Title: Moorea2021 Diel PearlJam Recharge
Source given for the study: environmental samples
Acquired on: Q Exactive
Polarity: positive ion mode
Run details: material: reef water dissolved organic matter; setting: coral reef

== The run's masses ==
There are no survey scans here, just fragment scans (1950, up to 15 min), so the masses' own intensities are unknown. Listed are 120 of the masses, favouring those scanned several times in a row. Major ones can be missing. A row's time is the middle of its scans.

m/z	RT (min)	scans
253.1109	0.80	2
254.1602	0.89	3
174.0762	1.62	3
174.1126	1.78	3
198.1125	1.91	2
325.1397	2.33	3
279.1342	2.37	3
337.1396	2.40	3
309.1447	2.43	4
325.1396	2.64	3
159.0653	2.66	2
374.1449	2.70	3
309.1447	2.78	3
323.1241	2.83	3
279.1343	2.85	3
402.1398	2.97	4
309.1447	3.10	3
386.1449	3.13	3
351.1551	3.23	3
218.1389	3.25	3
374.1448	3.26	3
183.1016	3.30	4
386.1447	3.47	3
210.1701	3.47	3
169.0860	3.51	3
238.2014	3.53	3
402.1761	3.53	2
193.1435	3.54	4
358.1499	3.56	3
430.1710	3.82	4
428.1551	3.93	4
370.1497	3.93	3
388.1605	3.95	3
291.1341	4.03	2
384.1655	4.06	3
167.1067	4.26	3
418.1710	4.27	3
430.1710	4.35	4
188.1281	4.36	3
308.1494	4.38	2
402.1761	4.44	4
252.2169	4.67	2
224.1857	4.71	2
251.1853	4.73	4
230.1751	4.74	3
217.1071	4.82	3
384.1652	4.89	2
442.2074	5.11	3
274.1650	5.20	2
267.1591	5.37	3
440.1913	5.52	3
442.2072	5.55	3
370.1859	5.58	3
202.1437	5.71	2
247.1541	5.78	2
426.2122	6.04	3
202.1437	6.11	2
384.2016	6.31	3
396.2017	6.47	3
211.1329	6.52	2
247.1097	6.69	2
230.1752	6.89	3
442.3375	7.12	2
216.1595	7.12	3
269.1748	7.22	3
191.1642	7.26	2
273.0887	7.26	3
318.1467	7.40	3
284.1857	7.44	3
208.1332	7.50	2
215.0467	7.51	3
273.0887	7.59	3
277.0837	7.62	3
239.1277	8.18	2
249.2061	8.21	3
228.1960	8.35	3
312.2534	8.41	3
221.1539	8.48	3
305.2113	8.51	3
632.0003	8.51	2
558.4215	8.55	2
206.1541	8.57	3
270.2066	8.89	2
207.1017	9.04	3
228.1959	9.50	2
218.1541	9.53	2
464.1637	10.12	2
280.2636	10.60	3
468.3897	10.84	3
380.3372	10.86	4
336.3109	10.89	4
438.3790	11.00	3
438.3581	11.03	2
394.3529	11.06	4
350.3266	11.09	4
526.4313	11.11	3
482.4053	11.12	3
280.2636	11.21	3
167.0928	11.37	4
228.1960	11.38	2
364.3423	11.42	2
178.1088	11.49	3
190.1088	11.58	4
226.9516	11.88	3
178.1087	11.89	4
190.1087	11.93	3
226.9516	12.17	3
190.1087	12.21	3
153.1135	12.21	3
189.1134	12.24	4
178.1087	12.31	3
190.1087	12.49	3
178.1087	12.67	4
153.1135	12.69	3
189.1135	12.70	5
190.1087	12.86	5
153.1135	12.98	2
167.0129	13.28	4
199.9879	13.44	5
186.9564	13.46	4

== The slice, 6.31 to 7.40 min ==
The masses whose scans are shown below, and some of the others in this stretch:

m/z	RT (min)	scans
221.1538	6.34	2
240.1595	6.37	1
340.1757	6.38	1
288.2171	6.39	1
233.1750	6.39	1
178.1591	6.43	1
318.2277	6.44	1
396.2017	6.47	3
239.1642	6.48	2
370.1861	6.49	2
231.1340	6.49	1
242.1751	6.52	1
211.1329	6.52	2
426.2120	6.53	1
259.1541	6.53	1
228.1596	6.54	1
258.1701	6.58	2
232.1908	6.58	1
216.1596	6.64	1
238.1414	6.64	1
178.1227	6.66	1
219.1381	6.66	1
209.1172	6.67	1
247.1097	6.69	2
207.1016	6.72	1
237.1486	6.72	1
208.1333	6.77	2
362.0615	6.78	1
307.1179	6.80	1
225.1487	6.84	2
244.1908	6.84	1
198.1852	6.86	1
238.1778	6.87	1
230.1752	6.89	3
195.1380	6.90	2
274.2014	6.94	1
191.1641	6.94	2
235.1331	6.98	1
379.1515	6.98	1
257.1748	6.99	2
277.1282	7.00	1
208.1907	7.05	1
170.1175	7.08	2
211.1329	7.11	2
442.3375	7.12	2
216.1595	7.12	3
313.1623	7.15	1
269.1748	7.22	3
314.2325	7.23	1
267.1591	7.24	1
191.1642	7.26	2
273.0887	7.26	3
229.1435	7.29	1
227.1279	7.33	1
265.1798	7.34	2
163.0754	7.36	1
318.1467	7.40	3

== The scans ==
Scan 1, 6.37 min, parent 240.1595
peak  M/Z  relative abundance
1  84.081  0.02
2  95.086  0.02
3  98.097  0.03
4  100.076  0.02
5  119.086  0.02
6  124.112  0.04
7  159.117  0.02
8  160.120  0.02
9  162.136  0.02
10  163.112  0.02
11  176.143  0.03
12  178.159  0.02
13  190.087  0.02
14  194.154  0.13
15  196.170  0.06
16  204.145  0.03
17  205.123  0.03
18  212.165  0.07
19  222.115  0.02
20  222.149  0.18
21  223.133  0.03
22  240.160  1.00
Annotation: Ion formula C13H22NO3+; adduct and structure open.
Peak assignments:
  240.160 = precursor
  223.133 = C13H19O3+ (NH3 lost)
  222.149 = C13H20NO2+ (H2O lost)
  212.165 = C12H22NO2+ (CO lost)
  205.123 = C13H17O2+ (H2O + NH3 lost)
  196.170 = C12H22NO+ (CO2 lost)
  194.154 = C12H20NO+ (CH2O2 lost)
  178.159 = C12H20N+ (CH2O3 lost)
  176.143 = C12H18N+ (CH2O2 + H2O lost)
  163.112 = C11H15O+ (C2H7NO2 lost)
  159.117 = C12H15+
  124.112 = C8H14N+ (C5H8O3 lost)
  119.086 = C9H11+ (C4H11NO3 lost)
  100.076 = C5H10NO+ (C8H12O2 lost)
  98.097 = C6H12N+ (C7H10O3 lost)
  95.086 = C7H11+ (C6H11NO3 lost)
  84.081 = C5H10N+ (C8H12O3 lost)

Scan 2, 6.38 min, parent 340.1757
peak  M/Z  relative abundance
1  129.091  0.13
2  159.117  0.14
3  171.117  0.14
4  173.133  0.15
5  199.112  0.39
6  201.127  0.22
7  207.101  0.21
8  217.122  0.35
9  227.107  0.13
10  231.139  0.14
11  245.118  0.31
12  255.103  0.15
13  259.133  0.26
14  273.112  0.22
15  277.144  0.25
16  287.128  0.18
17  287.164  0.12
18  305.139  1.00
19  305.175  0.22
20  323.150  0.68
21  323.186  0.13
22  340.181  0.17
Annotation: Ion C17H26NO6+, likely [M+NH4]+ of C17H22O6; structure open.
Peak assignments:
  323.150 = C17H23O6+ (NH3 lost)
  305.139 = C17H21O5+ (H2O + NH3 lost)
  287.128 = C17H19O4+ (2 H2O + NH3 lost)
  277.144 = C16H21O4+ (CH5NO2 lost)
  273.112 = C16H17O4+
  259.133 = C16H19O3+
  255.103 = C16H15O3+
  245.118 = C15H17O3+
  231.139 = C15H19O2+ (C2H7NO4 lost)
  227.107 = C15H15O2+
  217.122 = C14H17O2+ (C3H9NO4 lost)
  207.101 = C12H15O3+ (C5H11NO3 lost)
  201.127 = C14H17O+ (C3H9NO5 lost)
  199.112 = C14H15O+
  173.133 = C13H17+ (C4H9NO6 lost)
  171.117 = C13H15+ (C4H11NO6 lost)
  159.117 = C12H15+ (C5H11NO6 lost)
  129.091 = C7H13O2+

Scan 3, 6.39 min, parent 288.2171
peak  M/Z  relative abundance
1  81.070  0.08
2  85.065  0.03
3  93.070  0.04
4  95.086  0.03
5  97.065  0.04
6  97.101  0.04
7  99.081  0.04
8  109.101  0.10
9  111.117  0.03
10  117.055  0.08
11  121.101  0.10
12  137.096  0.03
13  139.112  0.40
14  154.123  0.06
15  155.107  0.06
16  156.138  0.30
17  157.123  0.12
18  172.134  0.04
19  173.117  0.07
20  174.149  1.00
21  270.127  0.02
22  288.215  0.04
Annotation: Ion formula C15H30NO4+; adduct and structure open.
Peak assignments:
  288.215 = precursor
  174.149 = C9H20NO2+ (C6H10O2 lost)
  173.117 = C9H17O3+ (C6H13NO lost)
  172.134 = C9H18NO2+ (C6H12O2 lost)
  157.123 = C9H17O2+ (C6H13NO2 lost)
  156.138 = C9H18NO+ (C6H12O3 lost)
  155.107 = C9H15O2+ (C6H15NO2 lost)
  154.123 = C9H16NO+ (C6H14O3 lost)
  139.112 = C9H15O+ (C6H15NO3 lost)
  121.101 = C9H13+
  117.055 = C5H9O3+ (C10H21NO lost)
  109.101 = C8H13+ (C7H17NO4 lost)
  81.070 = C6H9+

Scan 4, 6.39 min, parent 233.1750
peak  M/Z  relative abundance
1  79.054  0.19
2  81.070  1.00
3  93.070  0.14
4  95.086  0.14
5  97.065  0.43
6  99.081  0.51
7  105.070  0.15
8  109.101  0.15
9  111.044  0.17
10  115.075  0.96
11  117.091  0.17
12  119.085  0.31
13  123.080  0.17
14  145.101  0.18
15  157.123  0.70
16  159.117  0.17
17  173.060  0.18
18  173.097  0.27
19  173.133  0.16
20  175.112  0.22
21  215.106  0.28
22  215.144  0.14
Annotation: Ion formula C12H25O4+; adduct and structure open.
Peak assignments:
  157.123 = C9H17O2+ (C3H8O2 lost)
  145.101 = C11H13+
  123.080 = C8H11O+
  119.085 = C9H11+
  117.091 = C6H13O2+ (C6H12O2 lost)
  115.075 = C6H11O2+ (C6H14O2 lost)
  111.044 = C6H7O2+
  109.101 = C8H13+
  105.070 = C8H9+
  99.081 = C6H11O+ (C6H14O3 lost)
  97.065 = C6H9O+
  95.086 = C7H11+
  93.070 = C7H9+
  81.070 = C6H9+
  79.054 = C6H7+

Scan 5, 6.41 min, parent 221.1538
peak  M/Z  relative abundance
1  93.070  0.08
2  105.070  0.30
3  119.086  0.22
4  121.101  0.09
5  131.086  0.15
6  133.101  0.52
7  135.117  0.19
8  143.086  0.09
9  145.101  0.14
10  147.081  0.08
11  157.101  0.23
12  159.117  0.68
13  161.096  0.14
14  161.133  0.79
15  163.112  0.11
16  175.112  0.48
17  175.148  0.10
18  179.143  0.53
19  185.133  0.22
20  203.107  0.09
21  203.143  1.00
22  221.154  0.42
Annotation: Ion formula C14H21O2+; adduct and structure open.
Peak assignments:
  221.154 = precursor
  203.143 = C14H19O+ (H2O lost)
  185.133 = C14H17+ (2 H2O lost)
  179.143 = C12H19O+ (C2H2O lost)
  175.148 = C13H19+ (CH2O2 lost)
  175.112 = C12H15O+ (C2H6O lost)
  163.112 = C11H15O+ (C3H6O lost)
  161.133 = C12H17+ (C2H4O2 lost)
  161.096 = C11H13O+ (C3H8O lost)
  159.117 = C12H15+ (C2H6O2 lost)
  157.101 = C12H13+
  147.081 = C10H11O+ (C4H10O lost)
  145.101 = C11H13+ (C3H8O2 lost)
  143.086 = C11H11+
  135.117 = C10H15+ (C4H6O2 lost)
  133.101 = C10H13+ (C4H8O2 lost)
  131.086 = C10H11+ (C4H10O2 lost)
  121.101 = C9H13+ (C5H8O2 lost)
  119.086 = C9H11+ (C5H10O2 lost)
  105.070 = C8H9+ (C6H12O2 lost)
  93.070 = C7H9+ (C7H12O2 lost)

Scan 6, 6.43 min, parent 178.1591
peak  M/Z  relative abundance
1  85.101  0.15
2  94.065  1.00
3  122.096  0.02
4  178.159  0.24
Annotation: Ion C12H20N+, likely [M+H]+ of C12H19N; structure open.
Peak assignments:
  178.159 = precursor
  94.065 = C6H8N+ (C6H12 lost)
  85.101 = C6H13+ (C6H7N lost)

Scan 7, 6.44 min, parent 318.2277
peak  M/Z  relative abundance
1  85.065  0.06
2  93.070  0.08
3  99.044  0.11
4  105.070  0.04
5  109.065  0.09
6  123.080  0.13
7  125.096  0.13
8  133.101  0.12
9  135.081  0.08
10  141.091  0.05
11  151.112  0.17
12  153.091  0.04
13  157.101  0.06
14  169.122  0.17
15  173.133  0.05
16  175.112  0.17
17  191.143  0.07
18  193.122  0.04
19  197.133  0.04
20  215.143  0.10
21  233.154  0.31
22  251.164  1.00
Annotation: Ion C16H32NO5+, likely [M+NH4]+ of C16H28O5; structure open.
Peak assignments:
  251.164 = C15H23O3+
  233.154 = C15H21O2+
  215.143 = C15H19O+
  191.143 = C13H19O+
  173.133 = C13H17+
  169.122 = C10H17O2+ (C6H15NO3 lost)
  157.101 = C12H13+
  151.112 = C10H15O+
  141.091 = C8H13O2+ (C8H19NO3 lost)
  135.081 = C9H11O+
  133.101 = C10H13+
  125.096 = C8H13O+ (C8H19NO4 lost)
  123.080 = C8H11O+
  109.065 = C7H9O+
  99.044 = C5H7O2+
  93.070 = C7H9+
  85.065 = C5H9O+

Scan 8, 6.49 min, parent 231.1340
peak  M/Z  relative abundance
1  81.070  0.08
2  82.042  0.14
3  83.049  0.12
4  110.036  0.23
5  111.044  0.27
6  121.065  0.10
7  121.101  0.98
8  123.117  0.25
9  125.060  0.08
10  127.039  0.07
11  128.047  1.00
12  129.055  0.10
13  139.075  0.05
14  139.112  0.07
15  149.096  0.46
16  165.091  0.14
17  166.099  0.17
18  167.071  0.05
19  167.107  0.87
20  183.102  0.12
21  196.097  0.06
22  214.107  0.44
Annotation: Ion C10H19N2O4+, likely [M+NH4]+ of C10H15NO4; structure open.
Peak assignments:
  214.107 = C10H16NO4+ (NH3 lost)
  196.097 = C10H14NO3+ (H2O + NH3 lost)
  167.071 = C9H11O3+
  139.112 = C9H15O+ (CH4N2O3 lost)
  139.075 = C8H11O2+ (C2H8N2O2 lost)
  129.055 = C6H9O3+ (C4H10N2O lost)
  127.039 = C6H7O3+ (C4H12N2O lost)
  125.060 = C7H9O2+ (C3H10N2O2 lost)
  123.117 = C9H15+ (CH4N2O4 lost)
  121.101 = C9H13+ (CH6N2O4 lost)
  121.065 = C8H9O+
  111.044 = C6H7O2+ (C4H12N2O2 lost)
  110.036 = C6H6O2+•
  83.049 = C5H7O+ (C5H12N2O3 lost)
  81.070 = C6H9+ (C4H10N2O4 lost)

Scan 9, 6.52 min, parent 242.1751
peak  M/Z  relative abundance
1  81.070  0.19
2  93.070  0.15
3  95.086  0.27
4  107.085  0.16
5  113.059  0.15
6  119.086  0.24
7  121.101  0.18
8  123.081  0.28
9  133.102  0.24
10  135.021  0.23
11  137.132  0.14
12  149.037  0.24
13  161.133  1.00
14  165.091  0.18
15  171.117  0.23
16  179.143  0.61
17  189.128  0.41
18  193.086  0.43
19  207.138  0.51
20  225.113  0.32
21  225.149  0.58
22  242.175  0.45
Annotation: Ion formula C13H24NO3+; adduct and structure open.
Peak assignments:
  242.175 = precursor
  225.149 = C13H21O3+ (NH3 lost)
  207.138 = C13H19O2+ (H2O + NH3 lost)
  189.128 = C13H17O+ (2 H2O + NH3 lost)
  179.143 = C12H19O+ (CH5NO2 lost)
  171.117 = C13H15+
  165.091 = C10H13O2+
  161.133 = C12H17+
  137.132 = C10H17+ (C3H7NO3 lost)
  133.102 = C10H13+
  123.081 = C8H11O+ (C5H13NO2 lost)
  121.101 = C9H13+ (C4H11NO3 lost)
  119.086 = C9H11+
  113.059 = C6H9O2+ (C7H15NO lost)
  107.085 = C8H11+ (C5H13NO3 lost)
  95.086 = C7H11+ (C6H13NO3 lost)
  93.070 = C7H9+ (C6H15NO3 lost)
  81.070 = C6H9+ (C7H15NO3 lost)

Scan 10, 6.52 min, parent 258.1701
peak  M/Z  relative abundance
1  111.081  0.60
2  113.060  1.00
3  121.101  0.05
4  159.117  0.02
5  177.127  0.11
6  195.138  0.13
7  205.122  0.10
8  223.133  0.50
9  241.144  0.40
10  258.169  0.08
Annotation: Ion formula C13H24NO4+; adduct and structure open.
Peak assignments:
  258.169 = precursor
  241.144 = C13H21O4+ (NH3 lost)
  223.133 = C13H19O3+ (H2O + NH3 lost)
  205.122 = C13H17O2+ (2 H2O + NH3 lost)
  195.138 = C12H19O2+ (CH5NO2 lost)
  177.127 = C12H17O+
  121.101 = C9H13+ (C4H11NO4 lost)
  113.060 = C6H9O2+ (C7H15NO2 lost)
  111.081 = C7H11O+ (C6H13NO3 lost)

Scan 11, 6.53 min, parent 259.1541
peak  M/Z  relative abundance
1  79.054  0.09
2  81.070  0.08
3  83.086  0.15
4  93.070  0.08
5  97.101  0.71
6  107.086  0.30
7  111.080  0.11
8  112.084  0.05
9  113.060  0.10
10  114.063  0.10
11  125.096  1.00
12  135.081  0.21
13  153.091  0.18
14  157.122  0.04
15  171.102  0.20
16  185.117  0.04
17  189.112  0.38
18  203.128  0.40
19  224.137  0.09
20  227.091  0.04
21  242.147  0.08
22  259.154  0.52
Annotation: Ion formula C13H23O5+; adduct and structure open.
Peak assignments:
  259.154 = precursor
  203.128 = C10H19O4+ (C3H4O lost)
  189.112 = C9H17O4+ (C4H6O lost)
  185.117 = C10H17O3+ (C3H6O2 lost)
  171.102 = C9H15O3+ (C4H8O2 lost)
  157.122 = C9H17O2+ (C4H6O3 lost)
  153.091 = C9H13O2+ (C4H10O3 lost)
  135.081 = C9H11O+
  125.096 = C8H13O+ (C5H10O4 lost)
  113.060 = C6H9O2+ (C7H14O3 lost)
  111.080 = C7H11O+ (C6H12O4 lost)
  107.086 = C8H11+ (C5H12O5 lost)
  97.101 = C7H13+ (C6H10O5 lost)
  93.070 = C7H9+ (C6H14O5 lost)
  83.086 = C6H11+ (C7H12O5 lost)
  81.070 = C6H9+ (C7H14O5 lost)
  79.054 = C6H7+ (C7H16O5 lost)

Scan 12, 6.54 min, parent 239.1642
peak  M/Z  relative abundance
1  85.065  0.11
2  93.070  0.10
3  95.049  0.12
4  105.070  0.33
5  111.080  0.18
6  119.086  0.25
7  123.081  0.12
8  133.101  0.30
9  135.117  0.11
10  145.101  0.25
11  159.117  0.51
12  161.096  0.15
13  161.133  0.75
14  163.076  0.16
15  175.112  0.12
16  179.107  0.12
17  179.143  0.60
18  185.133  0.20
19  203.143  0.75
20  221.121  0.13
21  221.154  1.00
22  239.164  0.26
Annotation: Ion C14H23O3+, likely [M+H]+ of C14H22O3; structure open.
Peak assignments:
  239.164 = precursor
  221.154 = C14H21O2+ (H2O lost)
  203.143 = C14H19O+ (2 H2O lost)
  185.133 = C14H17+ (3 H2O lost)
  179.143 = C12H19O+ (C2H4O2 lost)
  179.107 = C11H15O2+ (C3H8O lost)
  175.112 = C12H15O+
  161.133 = C12H17+ (C2H6O3 lost)
  161.096 = C11H13O+
  159.117 = C12H15+
  145.101 = C11H13+
  135.117 = C10H15+ (C4H8O3 lost)
  133.101 = C10H13+ (C4H10O3 lost)
  123.081 = C8H11O+ (C6H12O2 lost)
  119.086 = C9H11+ (C5H12O3 lost)
  111.080 = C7H11O+ (C7H12O2 lost)
  105.070 = C8H9+ (C6H14O3 lost)
  95.049 = C6H7O+ (C8H16O2 lost)
  93.070 = C7H9+ (C7H14O3 lost)
  85.065 = C5H9O+ (C9H14O2 lost)

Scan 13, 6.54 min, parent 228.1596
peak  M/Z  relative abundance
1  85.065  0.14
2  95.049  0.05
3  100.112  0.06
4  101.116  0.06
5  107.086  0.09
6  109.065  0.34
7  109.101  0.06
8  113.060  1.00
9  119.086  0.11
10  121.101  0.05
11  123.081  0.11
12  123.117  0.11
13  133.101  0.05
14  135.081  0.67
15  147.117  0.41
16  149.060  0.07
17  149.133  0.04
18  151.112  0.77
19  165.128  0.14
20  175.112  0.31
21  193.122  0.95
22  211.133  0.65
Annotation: Ion formula C12H22NO3+; adduct and structure open.
Peak assignments:
  211.133 = C12H19O3+ (NH3 lost)
  193.122 = C12H17O2+ (H2O + NH3 lost)
  175.112 = C12H15O+ (2 H2O + NH3 lost)
  165.128 = C11H17O+ (CH5NO2 lost)
  151.112 = C10H15O+ (C2H7NO2 lost)
  147.117 = C11H15+
  135.081 = C9H11O+
  133.101 = C10H13+
  123.117 = C9H15+ (C3H7NO3 lost)
  123.081 = C8H11O+ (C4H11NO2 lost)
  121.101 = C9H13+ (C3H9NO3 lost)
  119.086 = C9H11+
  113.060 = C6H9O2+ (C6H13NO lost)
  109.101 = C8H13+ (C4H9NO3 lost)
  109.065 = C7H9O+ (C5H13NO2 lost)
  107.086 = C8H11+ (C4H11NO3 lost)
  95.049 = C6H7O+ (C6H15NO2 lost)
  85.065 = C5H9O+ (C7H13NO2 lost)

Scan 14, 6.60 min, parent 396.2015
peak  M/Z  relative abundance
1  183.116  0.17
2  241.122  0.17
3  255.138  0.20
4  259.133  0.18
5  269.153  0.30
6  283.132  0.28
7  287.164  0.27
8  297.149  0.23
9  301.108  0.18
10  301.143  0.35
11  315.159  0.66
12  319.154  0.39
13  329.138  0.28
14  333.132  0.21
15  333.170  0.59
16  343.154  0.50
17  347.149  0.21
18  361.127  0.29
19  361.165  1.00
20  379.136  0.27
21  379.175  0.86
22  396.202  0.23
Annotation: Ion C20H30NO7+, likely [M+NH4]+ of C20H26O7; structure open.
Peak assignments:
  396.202 = precursor
  379.175 = C20H27O7+ (NH3 lost)
  361.165 = C20H25O6+ (H2O + NH3 lost)
  347.149 = C19H23O6+
  343.154 = C20H23O5+ (2 H2O + NH3 lost)
  333.170 = C19H25O5+ (CH5NO2 lost)
  329.138 = C19H21O5+
  319.154 = C18H23O5+ (C2H7NO2 lost)
  315.159 = C19H23O4+
  301.143 = C18H21O4+
  301.108 = C17H17O5+
  297.149 = C19H21O3+
  287.164 = C18H23O3+ (C2H7NO4 lost)
  283.132 = C18H19O3+
  269.153 = C18H21O2+
  259.133 = C16H19O3+ (C4H11NO4 lost)
  255.138 = C17H19O2+

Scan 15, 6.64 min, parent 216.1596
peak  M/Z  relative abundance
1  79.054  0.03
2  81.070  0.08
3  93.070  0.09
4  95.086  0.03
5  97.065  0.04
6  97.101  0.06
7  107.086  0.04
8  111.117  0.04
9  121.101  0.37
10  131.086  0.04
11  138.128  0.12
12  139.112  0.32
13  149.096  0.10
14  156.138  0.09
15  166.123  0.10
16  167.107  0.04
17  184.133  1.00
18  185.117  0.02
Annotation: Ion C11H22NO3+, likely [M+H]+ of C11H21NO3; structure open. Class: Fatty Acyls.
Peak assignments:
  184.133 = C10H18NO2+ (CH4O lost)
  166.123 = C10H16NO+
  156.138 = C9H18NO+ (C2H4O2 lost)
  149.096 = C10H13O+
  139.112 = C9H15O+ (C2H7NO2 lost)
  138.128 = C9H16N+ (C2H6O3 lost)
  121.101 = C9H13+
  97.101 = C7H13+ (C4H9NO3 lost)
  97.065 = C6H9O+ (C5H13NO2 lost)
  93.070 = C7H9+
  81.070 = C6H9+ (C5H13NO3 lost)

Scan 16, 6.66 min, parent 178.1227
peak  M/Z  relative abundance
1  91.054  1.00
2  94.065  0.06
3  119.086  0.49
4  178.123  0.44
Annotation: Ion formula C11H16NO+; adduct and structure open.
Peak assignments:
  178.123 = precursor
  119.086 = C9H11+ (C2H5NO lost)
  94.065 = C6H8N+ (C5H8O lost)
  91.054 = C7H7+ (C4H9NO lost)

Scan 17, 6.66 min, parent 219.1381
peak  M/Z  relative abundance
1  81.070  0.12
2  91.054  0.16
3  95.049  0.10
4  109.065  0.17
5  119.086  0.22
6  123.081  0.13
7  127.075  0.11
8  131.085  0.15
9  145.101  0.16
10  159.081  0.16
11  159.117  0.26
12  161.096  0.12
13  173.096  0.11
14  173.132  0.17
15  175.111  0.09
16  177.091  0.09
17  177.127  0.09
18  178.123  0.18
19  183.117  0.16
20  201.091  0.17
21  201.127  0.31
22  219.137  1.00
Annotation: Ion formula C14H19O2+; adduct and structure open.
Peak assignments:
  219.137 = precursor
  201.127 = C14H17O+ (H2O lost)
  183.117 = C14H15+ (2 H2O lost)
  177.127 = C12H17O+ (C2H2O lost)
  177.091 = C11H13O2+ (C3H6 lost)
  175.111 = C12H15O+ (C2H4O lost)
  173.132 = C13H17+ (CH2O2 lost)
  173.096 = C12H13O+ (C2H6O lost)
  161.096 = C11H13O+ (C3H6O lost)
  159.117 = C12H15+ (C2H4O2 lost)
  159.081 = C11H11O+ (C3H8O lost)
  145.101 = C11H13+ (C3H6O2 lost)
  131.085 = C10H11+ (C4H8O2 lost)
  127.075 = C7H11O2+ (C7H8 lost)
  123.081 = C8H11O+ (C6H8O lost)
  119.086 = C9H11+ (C5H8O2 lost)
  109.065 = C7H9O+ (C7H10O lost)
  95.049 = C6H7O+ (C8H12O lost)
  91.054 = C7H7+ (C7H12O2 lost)
  81.070 = C6H9+ (C8H10O2 lost)

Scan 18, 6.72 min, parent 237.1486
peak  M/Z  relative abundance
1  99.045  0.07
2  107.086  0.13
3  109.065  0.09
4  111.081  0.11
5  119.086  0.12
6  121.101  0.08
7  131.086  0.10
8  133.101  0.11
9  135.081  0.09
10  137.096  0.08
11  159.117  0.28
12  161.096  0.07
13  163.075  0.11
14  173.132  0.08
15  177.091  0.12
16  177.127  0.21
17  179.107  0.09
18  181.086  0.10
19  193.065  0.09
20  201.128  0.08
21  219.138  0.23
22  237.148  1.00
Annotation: Level 3: related to the [M+H-H2O]+ ion of Walleminone, C=C1CC(O)C(O)C(C)C(=O)CC2C1CC2(C)C, with +O -CH2 (+1.9793 Da). (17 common, 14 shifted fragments) That gives C14H21O3+. The link is tentative.
Peak assignments:
  237.148 = precursor
  219.138 = C14H19O2+ (H2O lost)
  201.128 = C14H17O+ (2 H2O lost)
  181.086 = C10H13O3+ (C4H8 lost)
  179.107 = C11H15O2+ (C3H6O lost)
  177.127 = C12H17O+ (C2H4O2 lost)
  177.091 = C11H13O2+ (C3H8O lost)
  173.132 = C13H17+ (CH2O2 + H2O lost)
  163.075 = C10H11O2+ (C4H10O lost)
  161.096 = C11H13O+ (C3H8O2 lost)
  159.117 = C12H15+ (C2H6O3 lost)
  137.096 = C9H13O+ (C5H8O2 lost)
  135.081 = C9H11O+ (C5H10O2 lost)
  133.101 = C10H13+ (C4H8O3 lost)
  131.086 = C10H11+ (C4H10O3 lost)
  121.101 = C9H13+ (C5H8O3 lost)
  119.086 = C9H11+ (C5H10O3 lost)
  111.081 = C7H11O+ (C7H10O2 lost)
  109.065 = C7H9O+ (C7H12O2 lost)
  107.086 = C8H11+ (C6H10O3 lost)

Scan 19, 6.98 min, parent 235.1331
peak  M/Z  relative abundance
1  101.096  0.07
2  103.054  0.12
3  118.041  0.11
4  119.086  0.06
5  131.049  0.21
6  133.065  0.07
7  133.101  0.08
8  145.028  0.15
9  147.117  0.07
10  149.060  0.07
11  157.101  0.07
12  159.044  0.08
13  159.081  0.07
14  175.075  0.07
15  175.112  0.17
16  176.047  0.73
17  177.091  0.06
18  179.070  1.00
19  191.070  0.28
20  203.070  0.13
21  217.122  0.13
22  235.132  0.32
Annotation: Ion formula C14H19O3+; adduct and structure open.
Peak assignments:
  235.132 = precursor
  217.122 = C14H17O2+ (H2O lost)
  191.070 = C11H11O3+ (C3H8 lost)
  179.070 = C10H11O3+ (C4H8 lost)
  177.091 = C11H13O2+ (C3H6O lost)
  175.112 = C12H15O+ (C2H4O2 lost)
  175.075 = C11H11O2+ (C3H8O lost)
  159.081 = C11H11O+ (C3H8O2 lost)
  157.101 = C12H13+ (C2H6O3 lost)
  149.060 = C9H9O2+ (C5H10O lost)
  147.117 = C11H15+ (C3H4O3 lost)
  133.101 = C10H13+ (C4H6O3 lost)
  133.065 = C9H9O+ (C5H10O2 lost)
  131.049 = C9H7O+ (C5H12O2 lost)
  119.086 = C9H11+ (C5H8O3 lost)
  118.041 = C8H6O+•
  103.054 = C8H7+ (C6H12O3 lost)
  101.096 = C6H13O+ (C8H6O2 lost)

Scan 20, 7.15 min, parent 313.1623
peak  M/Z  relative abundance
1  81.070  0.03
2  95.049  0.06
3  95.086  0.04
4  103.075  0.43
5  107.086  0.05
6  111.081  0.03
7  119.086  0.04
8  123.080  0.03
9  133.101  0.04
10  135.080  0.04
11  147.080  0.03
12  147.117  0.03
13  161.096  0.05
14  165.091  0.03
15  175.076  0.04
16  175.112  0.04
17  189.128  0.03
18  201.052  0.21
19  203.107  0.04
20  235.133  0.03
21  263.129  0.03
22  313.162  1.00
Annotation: Ion C14H26NaO6+, likely [M+Na]+ of C14H26O6; structure open. This ion alone may not settle the call.
Peak assignments:
  313.162 = precursor
  235.133 = C14H19O3+
  203.107 = C13H15O2+
  189.128 = C13H17O+
  175.112 = C12H15O+
  175.076 = C11H11O2+
  165.091 = C10H13O2+
  161.096 = C11H13O+
  147.117 = C11H15+
  147.080 = C10H11O+
  135.080 = C9H11O+
  133.101 = C10H13+
  123.080 = C8H11O+
  119.086 = C9H11+
  111.081 = C7H11O+
  107.086 = C8H11+
  103.075 = C5H11O2+
  95.086 = C7H11+
  95.049 = C6H7O+
  81.070 = C6H9+

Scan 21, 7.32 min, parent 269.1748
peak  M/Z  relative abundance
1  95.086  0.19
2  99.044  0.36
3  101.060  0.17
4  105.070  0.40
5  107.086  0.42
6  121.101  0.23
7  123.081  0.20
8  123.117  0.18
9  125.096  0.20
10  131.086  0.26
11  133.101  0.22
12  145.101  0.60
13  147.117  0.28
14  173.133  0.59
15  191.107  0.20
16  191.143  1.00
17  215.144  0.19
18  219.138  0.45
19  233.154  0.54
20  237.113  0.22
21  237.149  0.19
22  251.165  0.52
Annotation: Ion formula C15H25O4+; adduct and structure open.
Peak assignments:
  251.165 = C15H23O3+ (H2O lost)
  237.149 = C14H21O3+ (CH4O lost)
  233.154 = C15H21O2+ (2 H2O lost)
  219.138 = C14H19O2+
  215.144 = C15H19O+ (3 H2O lost)
  191.143 = C13H19O+ (C2H6O3 lost)
  191.107 = C12H15O2+
  173.133 = C13H17+
  147.117 = C11H15+ (C4H10O4 lost)
  145.101 = C11H13+
  133.101 = C10H13+ (C5H12O4 lost)
  131.086 = C10H11+
  125.096 = C8H13O+ (C7H12O3 lost)
  123.117 = C9H15+ (C6H10O4 lost)
  123.081 = C8H11O+ (C7H14O3 lost)
  121.101 = C9H13+ (C6H12O4 lost)
  107.086 = C8H11+ (C7H14O4 lost)
  105.070 = C8H9+ (C7H16O4 lost)
  101.060 = C5H9O2+ (C10H16O2 lost)
  99.044 = C5H7O2+ (C10H18O2 lost)
  95.086 = C7H11+ (C8H14O4 lost)

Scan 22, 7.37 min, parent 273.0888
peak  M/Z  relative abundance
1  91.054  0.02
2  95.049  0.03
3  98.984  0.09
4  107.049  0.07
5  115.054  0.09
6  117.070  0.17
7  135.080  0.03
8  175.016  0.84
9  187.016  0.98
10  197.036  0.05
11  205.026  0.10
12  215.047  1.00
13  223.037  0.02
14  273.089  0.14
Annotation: Ion formula C14H18KO3+; adduct and structure open. This ion alone may not settle the call.
Peak assignments:
  273.089 = precursor
  215.047 = C11H12KO2+ (C3H6O lost)
  205.026 = C9H10KO3+ (C5H8 lost)
  197.036 = C11H10KO+ (C3H8O2 lost)
  187.016 = C9H8KO2+ (C5H10O lost)
  175.016 = C8H8KO2+ (C6H10O lost)
  117.070 = C9H9+ (C5H9KO3 lost)
  115.054 = C9H7+ (C5H11KO3 lost)
  107.049 = C7H7O+ (C7H11KO2 lost)
  98.984 = C2H4KO2+ (C12H14O lost)

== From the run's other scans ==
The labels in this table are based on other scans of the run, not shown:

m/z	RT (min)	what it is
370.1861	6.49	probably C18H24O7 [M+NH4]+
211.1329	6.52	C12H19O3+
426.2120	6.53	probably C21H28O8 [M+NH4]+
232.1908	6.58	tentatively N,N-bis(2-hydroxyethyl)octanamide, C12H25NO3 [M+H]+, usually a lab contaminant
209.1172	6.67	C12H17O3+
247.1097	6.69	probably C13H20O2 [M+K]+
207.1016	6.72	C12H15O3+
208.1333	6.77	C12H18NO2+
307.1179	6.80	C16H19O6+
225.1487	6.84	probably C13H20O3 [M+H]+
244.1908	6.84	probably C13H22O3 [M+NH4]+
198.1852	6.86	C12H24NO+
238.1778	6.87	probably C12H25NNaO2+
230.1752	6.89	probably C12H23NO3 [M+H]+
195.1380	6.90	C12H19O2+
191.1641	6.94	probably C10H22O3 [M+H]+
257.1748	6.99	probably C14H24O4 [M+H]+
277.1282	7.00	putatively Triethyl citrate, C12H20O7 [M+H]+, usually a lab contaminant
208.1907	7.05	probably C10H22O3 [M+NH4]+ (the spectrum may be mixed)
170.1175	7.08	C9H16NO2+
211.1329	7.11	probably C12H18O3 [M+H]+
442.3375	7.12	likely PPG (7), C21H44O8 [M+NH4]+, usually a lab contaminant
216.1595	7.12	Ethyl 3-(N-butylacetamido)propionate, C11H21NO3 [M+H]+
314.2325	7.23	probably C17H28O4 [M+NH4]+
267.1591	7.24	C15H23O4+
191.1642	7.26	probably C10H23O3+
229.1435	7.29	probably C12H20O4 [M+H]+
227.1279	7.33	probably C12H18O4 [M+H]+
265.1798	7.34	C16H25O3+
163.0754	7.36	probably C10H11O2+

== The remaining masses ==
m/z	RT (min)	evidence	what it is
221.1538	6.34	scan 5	C14H21O2+
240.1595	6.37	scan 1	C13H22NO3+
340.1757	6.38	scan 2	probably C17H22O6 [M+NH4]+
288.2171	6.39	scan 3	C15H30NO4+
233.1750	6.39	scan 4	C12H25O4+
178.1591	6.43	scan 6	probably C12H19N [M+H]+
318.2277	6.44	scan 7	probably C16H28O5 [M+NH4]+
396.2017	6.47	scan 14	probably C20H26O7 [M+NH4]+
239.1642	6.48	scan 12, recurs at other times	probably C14H22O3 [M+H]+ (perhaps background, or a peak's tail)
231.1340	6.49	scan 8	probably C10H15NO4 [M+NH4]+
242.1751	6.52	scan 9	C13H24NO3+
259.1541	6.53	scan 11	C13H23O5+
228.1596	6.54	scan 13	C12H22NO3+
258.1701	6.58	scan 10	C13H24NO4+
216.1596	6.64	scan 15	probably C11H21NO3 [M+H]+
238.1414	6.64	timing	probably [M+Na]+ of the molecule that gives 216.1596 (C11H21NO3)
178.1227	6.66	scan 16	C11H16NO+
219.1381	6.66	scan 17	C14H19O2+
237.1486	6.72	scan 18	C14H21O3+
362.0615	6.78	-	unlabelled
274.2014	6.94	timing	probably [M+NH4]+ of the molecule that gives 257.1748 (C14H24O4)
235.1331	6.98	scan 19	C14H19O3+
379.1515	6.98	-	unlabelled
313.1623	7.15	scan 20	probably C14H26O6 [M+Na]+
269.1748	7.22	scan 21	C15H25O4+
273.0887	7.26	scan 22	probably C14H18KO3+
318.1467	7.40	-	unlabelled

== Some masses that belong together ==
- At 6.64 min, 2 masses probably come from one molecule, C11H21NO3: 216.1596 [M+H]+ and 238.1414 [M+Na]+.
- At 6.99 min, 2 masses probably come from one molecule, C14H24O4: 257.1748 [M+H]+ and 274.2014 [M+NH4]+.